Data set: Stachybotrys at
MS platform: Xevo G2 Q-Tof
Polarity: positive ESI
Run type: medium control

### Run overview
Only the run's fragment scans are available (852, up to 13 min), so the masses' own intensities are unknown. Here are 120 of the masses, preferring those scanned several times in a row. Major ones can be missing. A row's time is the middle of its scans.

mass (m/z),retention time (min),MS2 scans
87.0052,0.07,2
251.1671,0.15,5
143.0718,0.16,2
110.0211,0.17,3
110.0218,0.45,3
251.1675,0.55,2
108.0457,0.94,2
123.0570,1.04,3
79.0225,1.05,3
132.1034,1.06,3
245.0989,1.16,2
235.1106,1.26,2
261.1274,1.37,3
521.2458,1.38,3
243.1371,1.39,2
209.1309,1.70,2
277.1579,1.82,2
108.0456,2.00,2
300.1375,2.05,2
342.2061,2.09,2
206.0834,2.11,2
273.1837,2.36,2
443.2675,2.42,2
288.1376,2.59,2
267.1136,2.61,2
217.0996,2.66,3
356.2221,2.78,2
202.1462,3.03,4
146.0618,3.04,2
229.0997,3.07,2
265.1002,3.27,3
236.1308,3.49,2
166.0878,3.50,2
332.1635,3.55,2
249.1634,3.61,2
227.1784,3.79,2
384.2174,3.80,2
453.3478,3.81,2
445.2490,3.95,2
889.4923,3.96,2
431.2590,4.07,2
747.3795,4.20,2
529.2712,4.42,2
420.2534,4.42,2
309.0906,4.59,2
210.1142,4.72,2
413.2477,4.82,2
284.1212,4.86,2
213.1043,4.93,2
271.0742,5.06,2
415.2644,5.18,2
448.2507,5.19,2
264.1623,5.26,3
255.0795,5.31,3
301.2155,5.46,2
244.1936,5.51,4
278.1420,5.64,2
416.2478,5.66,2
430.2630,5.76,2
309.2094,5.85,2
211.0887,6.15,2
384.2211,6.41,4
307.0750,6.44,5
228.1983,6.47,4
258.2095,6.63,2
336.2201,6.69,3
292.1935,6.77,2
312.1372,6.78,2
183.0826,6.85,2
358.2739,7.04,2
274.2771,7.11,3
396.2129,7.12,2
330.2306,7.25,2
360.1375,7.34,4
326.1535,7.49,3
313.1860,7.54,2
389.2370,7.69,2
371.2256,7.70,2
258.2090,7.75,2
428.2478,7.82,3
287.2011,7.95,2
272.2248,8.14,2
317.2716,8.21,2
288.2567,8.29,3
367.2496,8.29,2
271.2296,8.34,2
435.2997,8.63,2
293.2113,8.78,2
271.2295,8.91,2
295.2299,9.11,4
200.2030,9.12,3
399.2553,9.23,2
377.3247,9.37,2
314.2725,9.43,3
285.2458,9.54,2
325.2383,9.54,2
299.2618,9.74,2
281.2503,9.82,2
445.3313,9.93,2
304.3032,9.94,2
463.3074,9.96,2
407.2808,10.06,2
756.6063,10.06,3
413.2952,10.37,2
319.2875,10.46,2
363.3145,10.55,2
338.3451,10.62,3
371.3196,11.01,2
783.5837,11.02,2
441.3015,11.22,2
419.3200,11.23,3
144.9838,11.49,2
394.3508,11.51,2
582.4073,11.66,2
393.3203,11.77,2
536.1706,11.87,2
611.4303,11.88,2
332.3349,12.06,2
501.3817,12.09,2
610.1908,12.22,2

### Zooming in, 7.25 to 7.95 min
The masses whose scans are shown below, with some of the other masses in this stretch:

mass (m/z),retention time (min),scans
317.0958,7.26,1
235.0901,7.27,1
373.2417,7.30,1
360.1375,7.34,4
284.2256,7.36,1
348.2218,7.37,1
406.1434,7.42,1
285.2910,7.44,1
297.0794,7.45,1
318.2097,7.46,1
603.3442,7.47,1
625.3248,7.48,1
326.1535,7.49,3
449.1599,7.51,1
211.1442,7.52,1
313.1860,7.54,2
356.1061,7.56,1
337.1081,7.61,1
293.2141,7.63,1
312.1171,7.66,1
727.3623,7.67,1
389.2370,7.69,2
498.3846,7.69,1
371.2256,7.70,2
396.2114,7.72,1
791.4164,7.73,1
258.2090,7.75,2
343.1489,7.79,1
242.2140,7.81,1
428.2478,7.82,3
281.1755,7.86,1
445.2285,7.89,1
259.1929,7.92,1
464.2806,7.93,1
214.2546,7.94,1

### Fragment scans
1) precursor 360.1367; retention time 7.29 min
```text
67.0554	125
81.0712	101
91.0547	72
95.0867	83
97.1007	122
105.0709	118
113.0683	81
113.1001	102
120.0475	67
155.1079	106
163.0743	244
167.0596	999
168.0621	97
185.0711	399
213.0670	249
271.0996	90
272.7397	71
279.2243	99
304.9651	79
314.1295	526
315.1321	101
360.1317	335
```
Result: Tentatively O=C(NC(Cc1ccccc1)C(=O)O)c1nccc2c1[nH]c1ccccc12 (C21H17N3O3, [M+H]+). Likely class: Carboxylic acids and derivatives. A better scan would help confirm this.
Candidates for C21H17N3O3 [M+H]+, with the chance of each:
  O=C(NC(Cc1ccccc1)C(=O)O)c1nccc2c1[nH]c1ccccc12: 69%
  O=C(NC(Cc1ccccc1)C(=O)O)c1cc2c(cn1)[nH]c1ccccc12: 6%
  none of these: 25%

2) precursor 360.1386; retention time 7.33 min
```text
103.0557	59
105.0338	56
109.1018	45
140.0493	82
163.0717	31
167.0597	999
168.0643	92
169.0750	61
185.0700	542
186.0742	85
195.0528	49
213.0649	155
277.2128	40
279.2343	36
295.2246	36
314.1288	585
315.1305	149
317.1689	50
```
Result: Losses from the precursor: CH2O2 to 314.1288. [M+H]+ of C21H17N3O3, probably O=C(NC(Cc1ccccc1)C(=O)O)c1nccc2c1[nH]c1ccccc12.
Candidates for C21H17N3O3 [M+H]+, with the chance of each:
  O=C(NC(Cc1ccccc1)C(=O)O)c1nccc2c1[nH]c1ccccc12: 71%
  O=C(NC(Cc1ccccc1)C(=O)O)c1cc2c(cn1)[nH]c1ccccc12: 6%
  none of these: 23%

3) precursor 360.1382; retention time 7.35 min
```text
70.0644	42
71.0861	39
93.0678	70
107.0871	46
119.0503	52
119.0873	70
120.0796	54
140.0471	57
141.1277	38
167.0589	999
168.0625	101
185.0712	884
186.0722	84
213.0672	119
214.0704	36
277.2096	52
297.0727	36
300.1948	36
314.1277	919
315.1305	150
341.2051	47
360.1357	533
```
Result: Losses from the precursor: CH2O2 to 314.1277. [M+H]+ of C21H17N3O3, probably O=C(NC(Cc1ccccc1)C(=O)O)c1nccc2c1[nH]c1ccccc12.
Candidates for C21H17N3O3 [M+H]+, with the chance of each:
  O=C(NC(Cc1ccccc1)C(=O)O)c1nccc2c1[nH]c1ccccc12: 70%
  O=C(NC(Cc1ccccc1)C(=O)O)c1cc2c(cn1)[nH]c1ccccc12: 6%
  none of these: 24%

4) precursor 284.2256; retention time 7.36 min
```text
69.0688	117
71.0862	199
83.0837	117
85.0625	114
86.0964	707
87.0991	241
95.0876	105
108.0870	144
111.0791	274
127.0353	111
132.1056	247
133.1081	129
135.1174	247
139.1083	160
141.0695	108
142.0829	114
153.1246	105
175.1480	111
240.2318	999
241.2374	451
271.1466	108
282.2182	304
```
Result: Losses from the precursor: CO2 to 240.2318. Ion formula probably C16H30NO3+.

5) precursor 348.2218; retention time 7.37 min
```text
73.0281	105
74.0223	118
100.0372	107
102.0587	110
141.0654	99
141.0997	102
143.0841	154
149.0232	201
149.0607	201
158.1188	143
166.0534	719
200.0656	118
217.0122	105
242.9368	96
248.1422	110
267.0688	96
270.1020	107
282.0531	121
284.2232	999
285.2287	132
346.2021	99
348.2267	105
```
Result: Low-mass fragments fit 141.0654 C6H9N2O2+, 73.0281 C3H5O2+. Formula: undetermined. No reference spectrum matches.

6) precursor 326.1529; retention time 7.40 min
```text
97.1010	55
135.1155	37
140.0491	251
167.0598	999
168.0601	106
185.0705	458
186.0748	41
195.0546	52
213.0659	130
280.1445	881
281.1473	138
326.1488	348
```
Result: Likely formula C18H19N3O3 ([M+H]+, ion C18H20N3O3+).
Candidates for C18H19N3O3 [M+H]+, with the chance of each:
  CCC(C)C(NC(=O)c1cc2c(cn1)[nH]c1ccccc12)C(=O)O: 12%
  CCC(C)C(NC(=O)c1nccc2c1[nH]c1ccccc12)C(=O)O (in silico): 9%
  CC(C)CC(NC(=O)c1cc2c(cn1)[nH]c1ccccc12)C(=O)O: 5%
  none of these: 74%

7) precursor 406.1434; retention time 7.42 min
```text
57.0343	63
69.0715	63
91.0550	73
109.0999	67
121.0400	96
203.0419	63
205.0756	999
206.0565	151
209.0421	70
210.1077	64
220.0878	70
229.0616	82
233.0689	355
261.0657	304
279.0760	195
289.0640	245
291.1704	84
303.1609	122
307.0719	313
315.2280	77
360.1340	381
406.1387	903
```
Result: Losses from the precursor: CH2O2 to 360.1340. Ion formula probably C22H20N3O5+.

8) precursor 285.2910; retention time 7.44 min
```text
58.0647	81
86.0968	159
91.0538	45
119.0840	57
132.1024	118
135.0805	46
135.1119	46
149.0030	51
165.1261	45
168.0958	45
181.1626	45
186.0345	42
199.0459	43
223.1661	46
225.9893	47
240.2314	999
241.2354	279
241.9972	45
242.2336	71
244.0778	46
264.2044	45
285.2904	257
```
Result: Losses from the precursor: C2H7N to 240.2314. Low-mass fragments fit 86.0968 C5H12N+, 58.0647 C3H8N+. Candidate ion formulas, none certain: C17H37N2O+, score 0.10. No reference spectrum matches.

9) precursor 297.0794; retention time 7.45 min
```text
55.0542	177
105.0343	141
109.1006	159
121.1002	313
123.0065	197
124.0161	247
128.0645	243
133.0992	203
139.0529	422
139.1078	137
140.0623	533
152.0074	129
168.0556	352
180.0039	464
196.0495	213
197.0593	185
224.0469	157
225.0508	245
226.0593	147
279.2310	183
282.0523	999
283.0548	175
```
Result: Likely formula C17H12O5 ([M+H]+, ion C17H13O5+).

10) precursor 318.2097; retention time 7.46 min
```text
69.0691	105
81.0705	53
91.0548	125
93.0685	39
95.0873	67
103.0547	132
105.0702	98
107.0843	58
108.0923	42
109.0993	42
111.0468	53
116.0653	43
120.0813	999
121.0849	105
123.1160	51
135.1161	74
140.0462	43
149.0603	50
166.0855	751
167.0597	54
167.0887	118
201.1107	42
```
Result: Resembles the [M+H]+ spectrum of FA 12:1 amide of phenylalanine (m/z 346.2377); the precursor differs by -C2H4. (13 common, 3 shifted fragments) Likely C19H27NO3, observed as [M+H]+. Treat the relationship as a lead only.

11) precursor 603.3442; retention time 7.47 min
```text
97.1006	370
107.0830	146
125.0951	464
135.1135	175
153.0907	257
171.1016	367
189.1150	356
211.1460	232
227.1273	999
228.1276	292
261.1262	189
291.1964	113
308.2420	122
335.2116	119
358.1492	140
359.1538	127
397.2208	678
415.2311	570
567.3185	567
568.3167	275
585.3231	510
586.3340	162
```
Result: Losses from the precursor: 2 H2O to 567.3185. Low-mass fragments fit 97.1006 C7H13+. Formula: undetermined. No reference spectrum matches.

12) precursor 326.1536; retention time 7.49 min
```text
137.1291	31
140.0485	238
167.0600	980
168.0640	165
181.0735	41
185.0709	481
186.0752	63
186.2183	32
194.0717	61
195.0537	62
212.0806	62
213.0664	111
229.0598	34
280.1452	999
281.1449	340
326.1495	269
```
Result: Likely formula C18H19N3O3 ([M+H]+, ion C18H20N3O3+).
Candidates for C18H19N3O3 [M+H]+, with the chance of each:
  CCC(C)C(NC(=O)c1cc2c(cn1)[nH]c1ccccc12)C(=O)O: 12%
  CCC(C)C(NC(=O)c1nccc2c1[nH]c1ccccc12)C(=O)O (in silico): 9%
  CC(C)CC(NC(=O)c1cc2c(cn1)[nH]c1ccccc12)C(=O)O: 5%
  none of these: 74%

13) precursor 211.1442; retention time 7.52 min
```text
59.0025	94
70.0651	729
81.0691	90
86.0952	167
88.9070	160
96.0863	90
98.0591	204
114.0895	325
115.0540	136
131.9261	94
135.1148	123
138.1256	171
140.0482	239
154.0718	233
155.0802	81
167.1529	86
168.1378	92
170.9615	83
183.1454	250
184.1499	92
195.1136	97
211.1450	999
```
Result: Losses from the precursor: CO2 to 167.1529, C4H8 to 155.0802. Low-mass fragments fit 86.0952 C5H12N+, 81.0691 C6H9+, 70.0651 C4H8N+. Formula: undetermined. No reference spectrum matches.

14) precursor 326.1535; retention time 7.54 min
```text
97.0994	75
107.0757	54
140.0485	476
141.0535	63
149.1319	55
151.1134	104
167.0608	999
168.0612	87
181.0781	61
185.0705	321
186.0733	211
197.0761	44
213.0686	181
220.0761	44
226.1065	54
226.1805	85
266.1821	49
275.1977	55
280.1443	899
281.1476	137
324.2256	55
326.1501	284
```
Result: Likely formula C18H19N3O3 ([M+H]+, ion C18H20N3O3+).
Candidates for C18H19N3O3 [M+H]+, with the chance of each:
  CCC(C)C(NC(=O)c1cc2c(cn1)[nH]c1ccccc12)C(=O)O: 12%
  CCC(C)C(NC(=O)c1nccc2c1[nH]c1ccccc12)C(=O)O (in silico): 9%
  CC(C)CC(NC(=O)c1cc2c(cn1)[nH]c1ccccc12)C(=O)O: 5%
  none of these: 74%

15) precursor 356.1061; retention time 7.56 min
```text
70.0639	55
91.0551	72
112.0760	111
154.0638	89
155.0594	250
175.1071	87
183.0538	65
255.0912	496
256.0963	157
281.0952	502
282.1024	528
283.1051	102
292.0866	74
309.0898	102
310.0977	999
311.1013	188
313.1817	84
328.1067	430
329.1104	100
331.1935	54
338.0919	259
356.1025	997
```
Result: Likely formula C21H13N3O3 ([M+H]+, ion C21H14N3O3+).
Candidates for C21H13N3O3 [M+H]+, with the chance of each:
  O=C(O)c1cc2c([nH]c3ccccc32)c(=O)c(-c2c[nH]c3ccccc23)n1: 33%
  Pityriacitrin B, O=C(O)c1cc2c([nH]c3ccccc32)c(C(=O)c2c[nH]c3ccccc23)n1: 4%
  none of these: 63%

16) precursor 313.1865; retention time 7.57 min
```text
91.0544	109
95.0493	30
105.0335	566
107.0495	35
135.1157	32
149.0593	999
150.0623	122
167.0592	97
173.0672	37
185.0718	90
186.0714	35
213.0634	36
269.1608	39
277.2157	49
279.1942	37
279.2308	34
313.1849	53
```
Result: Low-mass fragments fit 91.0544 C7H7+. Candidate ion formulas, none certain: C17H29O3S+, score 0.34. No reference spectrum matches.

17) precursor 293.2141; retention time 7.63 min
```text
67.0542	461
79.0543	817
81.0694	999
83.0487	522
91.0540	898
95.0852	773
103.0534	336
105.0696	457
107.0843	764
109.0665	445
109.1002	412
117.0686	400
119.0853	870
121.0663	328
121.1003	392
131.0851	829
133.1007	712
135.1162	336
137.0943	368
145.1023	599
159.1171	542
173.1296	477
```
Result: Ion formula C18H29O3+; adduct and structure open.

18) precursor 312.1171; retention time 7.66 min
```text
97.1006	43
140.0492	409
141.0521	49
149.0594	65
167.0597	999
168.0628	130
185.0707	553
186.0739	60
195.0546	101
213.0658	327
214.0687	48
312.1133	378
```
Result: Likely formula C20H13N3O ([M+H]+, ion C20H14N3O+).
Candidates for C20H13N3O [M+H]+, with the chance of each:
  (1H-Indol-3-yl)(9H-pyrido[3,4-b]indol-1-yl)methanone, O=C(c1c[nH]c2ccccc12)c1nccc2c1[nH]c1ccccc12: 50%
  Marinoquinoline F, O=C(c1c[nH]c2ccccc12)c1nc2ccccc2c2cc[nH]c12: 12%
  none of these: 38%

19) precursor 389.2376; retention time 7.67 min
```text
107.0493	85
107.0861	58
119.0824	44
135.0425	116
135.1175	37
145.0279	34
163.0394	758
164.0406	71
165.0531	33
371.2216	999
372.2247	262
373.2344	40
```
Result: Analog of Ustusoic acid A (CC=CC=CC=CC(=O)OC1C=C(CO)C(O)(C(=O)O)C2(C)CCCC(C)(C)C12); mass difference -15.9949, -O. (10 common, 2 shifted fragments) Ion C23H33O5+, neutral C23H32O5. Likely change: one oxygen fewer (a deoxy form). Treat the relationship as a lead only.

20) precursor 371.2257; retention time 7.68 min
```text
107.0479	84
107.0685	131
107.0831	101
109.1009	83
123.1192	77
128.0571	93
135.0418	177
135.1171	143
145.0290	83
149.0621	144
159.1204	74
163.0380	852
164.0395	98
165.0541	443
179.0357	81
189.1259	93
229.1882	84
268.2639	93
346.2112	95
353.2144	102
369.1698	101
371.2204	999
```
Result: Ion formula C23H31O4+; adduct and structure open.

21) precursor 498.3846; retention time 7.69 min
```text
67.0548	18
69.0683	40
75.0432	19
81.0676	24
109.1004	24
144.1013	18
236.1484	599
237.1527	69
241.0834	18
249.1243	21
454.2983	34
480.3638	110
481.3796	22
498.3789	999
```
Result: lyso-DGTS or lyso-DGTA betaine lipid; LDGTS 18:2; C28H51NO6; [M+H]+.

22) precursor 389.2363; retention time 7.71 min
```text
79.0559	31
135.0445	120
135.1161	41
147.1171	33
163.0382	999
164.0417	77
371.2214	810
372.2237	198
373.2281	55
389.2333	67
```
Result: Likely formula C23H32O5 ([M+H]+, ion C23H33O5+).
Candidates for C23H32O5 [M+H]+, with the chance of each:
  Mer-NF5003E, CC1CCC2C(C)(C)C(O)CCC2(C)C12Cc1c(O)cc(CO)c(C=O)c1O2: 8%
  Myrothecisin D, CC1CCC2C(=CCC(O)C2(C)C)C1(C)Cc1c(O)cc(CO)c(C=O)c1O: 6%
  none of these: 86%

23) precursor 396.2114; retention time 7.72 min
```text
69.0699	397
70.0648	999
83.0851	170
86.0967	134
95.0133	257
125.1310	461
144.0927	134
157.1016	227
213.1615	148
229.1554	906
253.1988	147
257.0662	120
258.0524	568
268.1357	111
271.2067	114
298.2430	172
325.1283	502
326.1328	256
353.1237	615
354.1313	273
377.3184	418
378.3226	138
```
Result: Low-mass fragments fit 157.1016 C12H13+, 95.0133 C5H3O2+, 83.0851 C6H11+, 70.0648 C4H8N+, 69.0699 C5H9+. Formula: undetermined. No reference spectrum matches.

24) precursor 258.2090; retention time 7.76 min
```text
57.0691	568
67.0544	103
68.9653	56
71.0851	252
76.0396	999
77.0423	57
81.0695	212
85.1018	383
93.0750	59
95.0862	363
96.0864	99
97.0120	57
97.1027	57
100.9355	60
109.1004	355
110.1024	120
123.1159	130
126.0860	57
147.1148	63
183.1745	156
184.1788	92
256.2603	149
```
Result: Losses from the precursor: C2H5NO2 to 183.1745. Likely N-Lauroylglycine, CCCCCCCCCCCC(=O)NCC(=O)O or a close isomer (C14H27NO3, [M+H]+).

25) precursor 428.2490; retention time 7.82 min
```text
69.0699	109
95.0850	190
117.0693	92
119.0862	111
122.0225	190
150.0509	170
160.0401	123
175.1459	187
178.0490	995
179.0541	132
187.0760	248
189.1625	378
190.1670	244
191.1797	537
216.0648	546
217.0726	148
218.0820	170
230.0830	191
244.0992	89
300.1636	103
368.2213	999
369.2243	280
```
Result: Losses from the precursor: C2H4O2 to 368.2213. Likely Stachybomycin E, CC(=O)OC1CCC2(C)C(CCC(C)C23Cc2c(O)cc4c(c2O3)CN=C4O)C1(C)C or a close isomer (C25H33NO5, [M+H]+).

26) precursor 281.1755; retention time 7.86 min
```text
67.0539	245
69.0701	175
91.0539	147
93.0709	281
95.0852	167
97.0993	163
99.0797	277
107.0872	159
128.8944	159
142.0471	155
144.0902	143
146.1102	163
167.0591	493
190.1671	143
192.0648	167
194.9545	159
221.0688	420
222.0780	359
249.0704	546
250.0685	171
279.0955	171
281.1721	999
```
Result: Ion formula C14H26NaO4+; adduct and structure open. This ion alone may not settle the call. Some main peaks are unassigned, so the spectrum may be mixed.

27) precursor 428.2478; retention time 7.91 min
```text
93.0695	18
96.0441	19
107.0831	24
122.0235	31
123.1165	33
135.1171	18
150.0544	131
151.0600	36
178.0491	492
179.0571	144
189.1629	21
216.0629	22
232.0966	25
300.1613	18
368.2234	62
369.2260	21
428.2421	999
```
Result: Losses from the precursor: C2H4O2 to 368.2234. Tentatively Stachybomycin E, CC(=O)OC1CCC2(C)C(CCC(C)C23Cc2c(O)cc4c(c2O3)CN=C4O)C1(C)C or a related isomer (C25H33NO5, [M+H]+).

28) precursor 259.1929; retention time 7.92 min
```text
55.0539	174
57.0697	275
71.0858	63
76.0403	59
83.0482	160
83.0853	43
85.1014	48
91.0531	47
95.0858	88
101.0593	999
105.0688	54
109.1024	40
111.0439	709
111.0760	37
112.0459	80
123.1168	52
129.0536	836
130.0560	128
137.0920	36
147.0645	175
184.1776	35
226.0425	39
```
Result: Likely Mono(2-ethylhexyl) adipate, CCCCC(CC)COC(=O)CCCCC(=O)O or a close isomer (C14H26O4, [M+H]+).
Candidates for C14H26O4 [M+H]+, with the chance of each:
  Mono(2-ethylhexyl) adipate, CCCCC(CC)COC(=O)CCCCC(=O)O: 39%
  Diisobutyl adipate, CC(C)COC(=O)CCCCC(=O)OCC(C)C: 4%
  none of these: 57%

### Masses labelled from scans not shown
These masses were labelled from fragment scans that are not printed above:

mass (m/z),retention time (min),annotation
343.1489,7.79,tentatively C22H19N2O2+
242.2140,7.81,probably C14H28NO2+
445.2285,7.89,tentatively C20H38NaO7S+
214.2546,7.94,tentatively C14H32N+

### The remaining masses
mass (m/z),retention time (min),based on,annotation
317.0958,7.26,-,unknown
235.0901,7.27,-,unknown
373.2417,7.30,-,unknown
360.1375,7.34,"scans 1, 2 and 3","likely O=C(NC(Cc1ccccc1)C(=O)O)c1nccc2c1[nH]c1ccccc12, C21H17N3O3 [M+H]+"
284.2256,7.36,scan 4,tentatively C16H30NO3+
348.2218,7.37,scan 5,unknown
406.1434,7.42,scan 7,tentatively C22H20N3O5+
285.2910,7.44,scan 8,unknown
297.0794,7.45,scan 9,probably C17H12O5 [M+H]+
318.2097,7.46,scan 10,probably C19H27NO3 [M+H]+
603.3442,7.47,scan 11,unknown
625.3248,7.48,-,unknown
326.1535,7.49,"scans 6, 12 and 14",probably C18H19N3O3 [M+H]+
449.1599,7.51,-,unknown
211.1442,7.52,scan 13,unknown
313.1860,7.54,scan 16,unknown
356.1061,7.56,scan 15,probably C21H13N3O3 [M+H]+
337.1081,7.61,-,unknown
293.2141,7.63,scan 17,C18H29O3+
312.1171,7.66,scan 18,probably C20H13N3O [M+H]+
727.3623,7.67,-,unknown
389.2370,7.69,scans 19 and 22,probably C23H32O5 [M+H]+
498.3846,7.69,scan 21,"LDGTS 18:2, C28H51NO6 [M+H]+"
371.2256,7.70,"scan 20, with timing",probably [M+H-H2O]+ of the molecule that gives 389.2370 (C23H32O5)
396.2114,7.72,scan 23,unknown
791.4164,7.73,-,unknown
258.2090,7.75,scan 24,"likely N-Lauroylglycine or an isomer, C14H27NO3 [M+H]+"
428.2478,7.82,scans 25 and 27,"likely Stachybomycin E or an isomer, C25H33NO5 [M+H]+"
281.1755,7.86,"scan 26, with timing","probably [M+Na]+ of the molecule that gives 259.1929 (likely Mono(2-ethylhexyl) adipate or an isomer), usually a lab contaminant"
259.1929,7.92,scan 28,"likely Mono(2-ethylhexyl) adipate or an isomer, C14H26O4 [M+H]+, usually a lab contaminant"
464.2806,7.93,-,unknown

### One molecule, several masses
- At 7.69 min, 2 masses probably come from one molecule, C23H32O5: 389.2370 [M+H]+ and 371.2256 [M+H-H2O]+.
- At 7.92 min, 2 masses probably come from one molecule, likely Mono(2-ethylhexyl) adipate or an isomer (C14H26O4), usually a lab contaminant: 259.1929 [M+H]+ and 281.1755 [M+Na]+.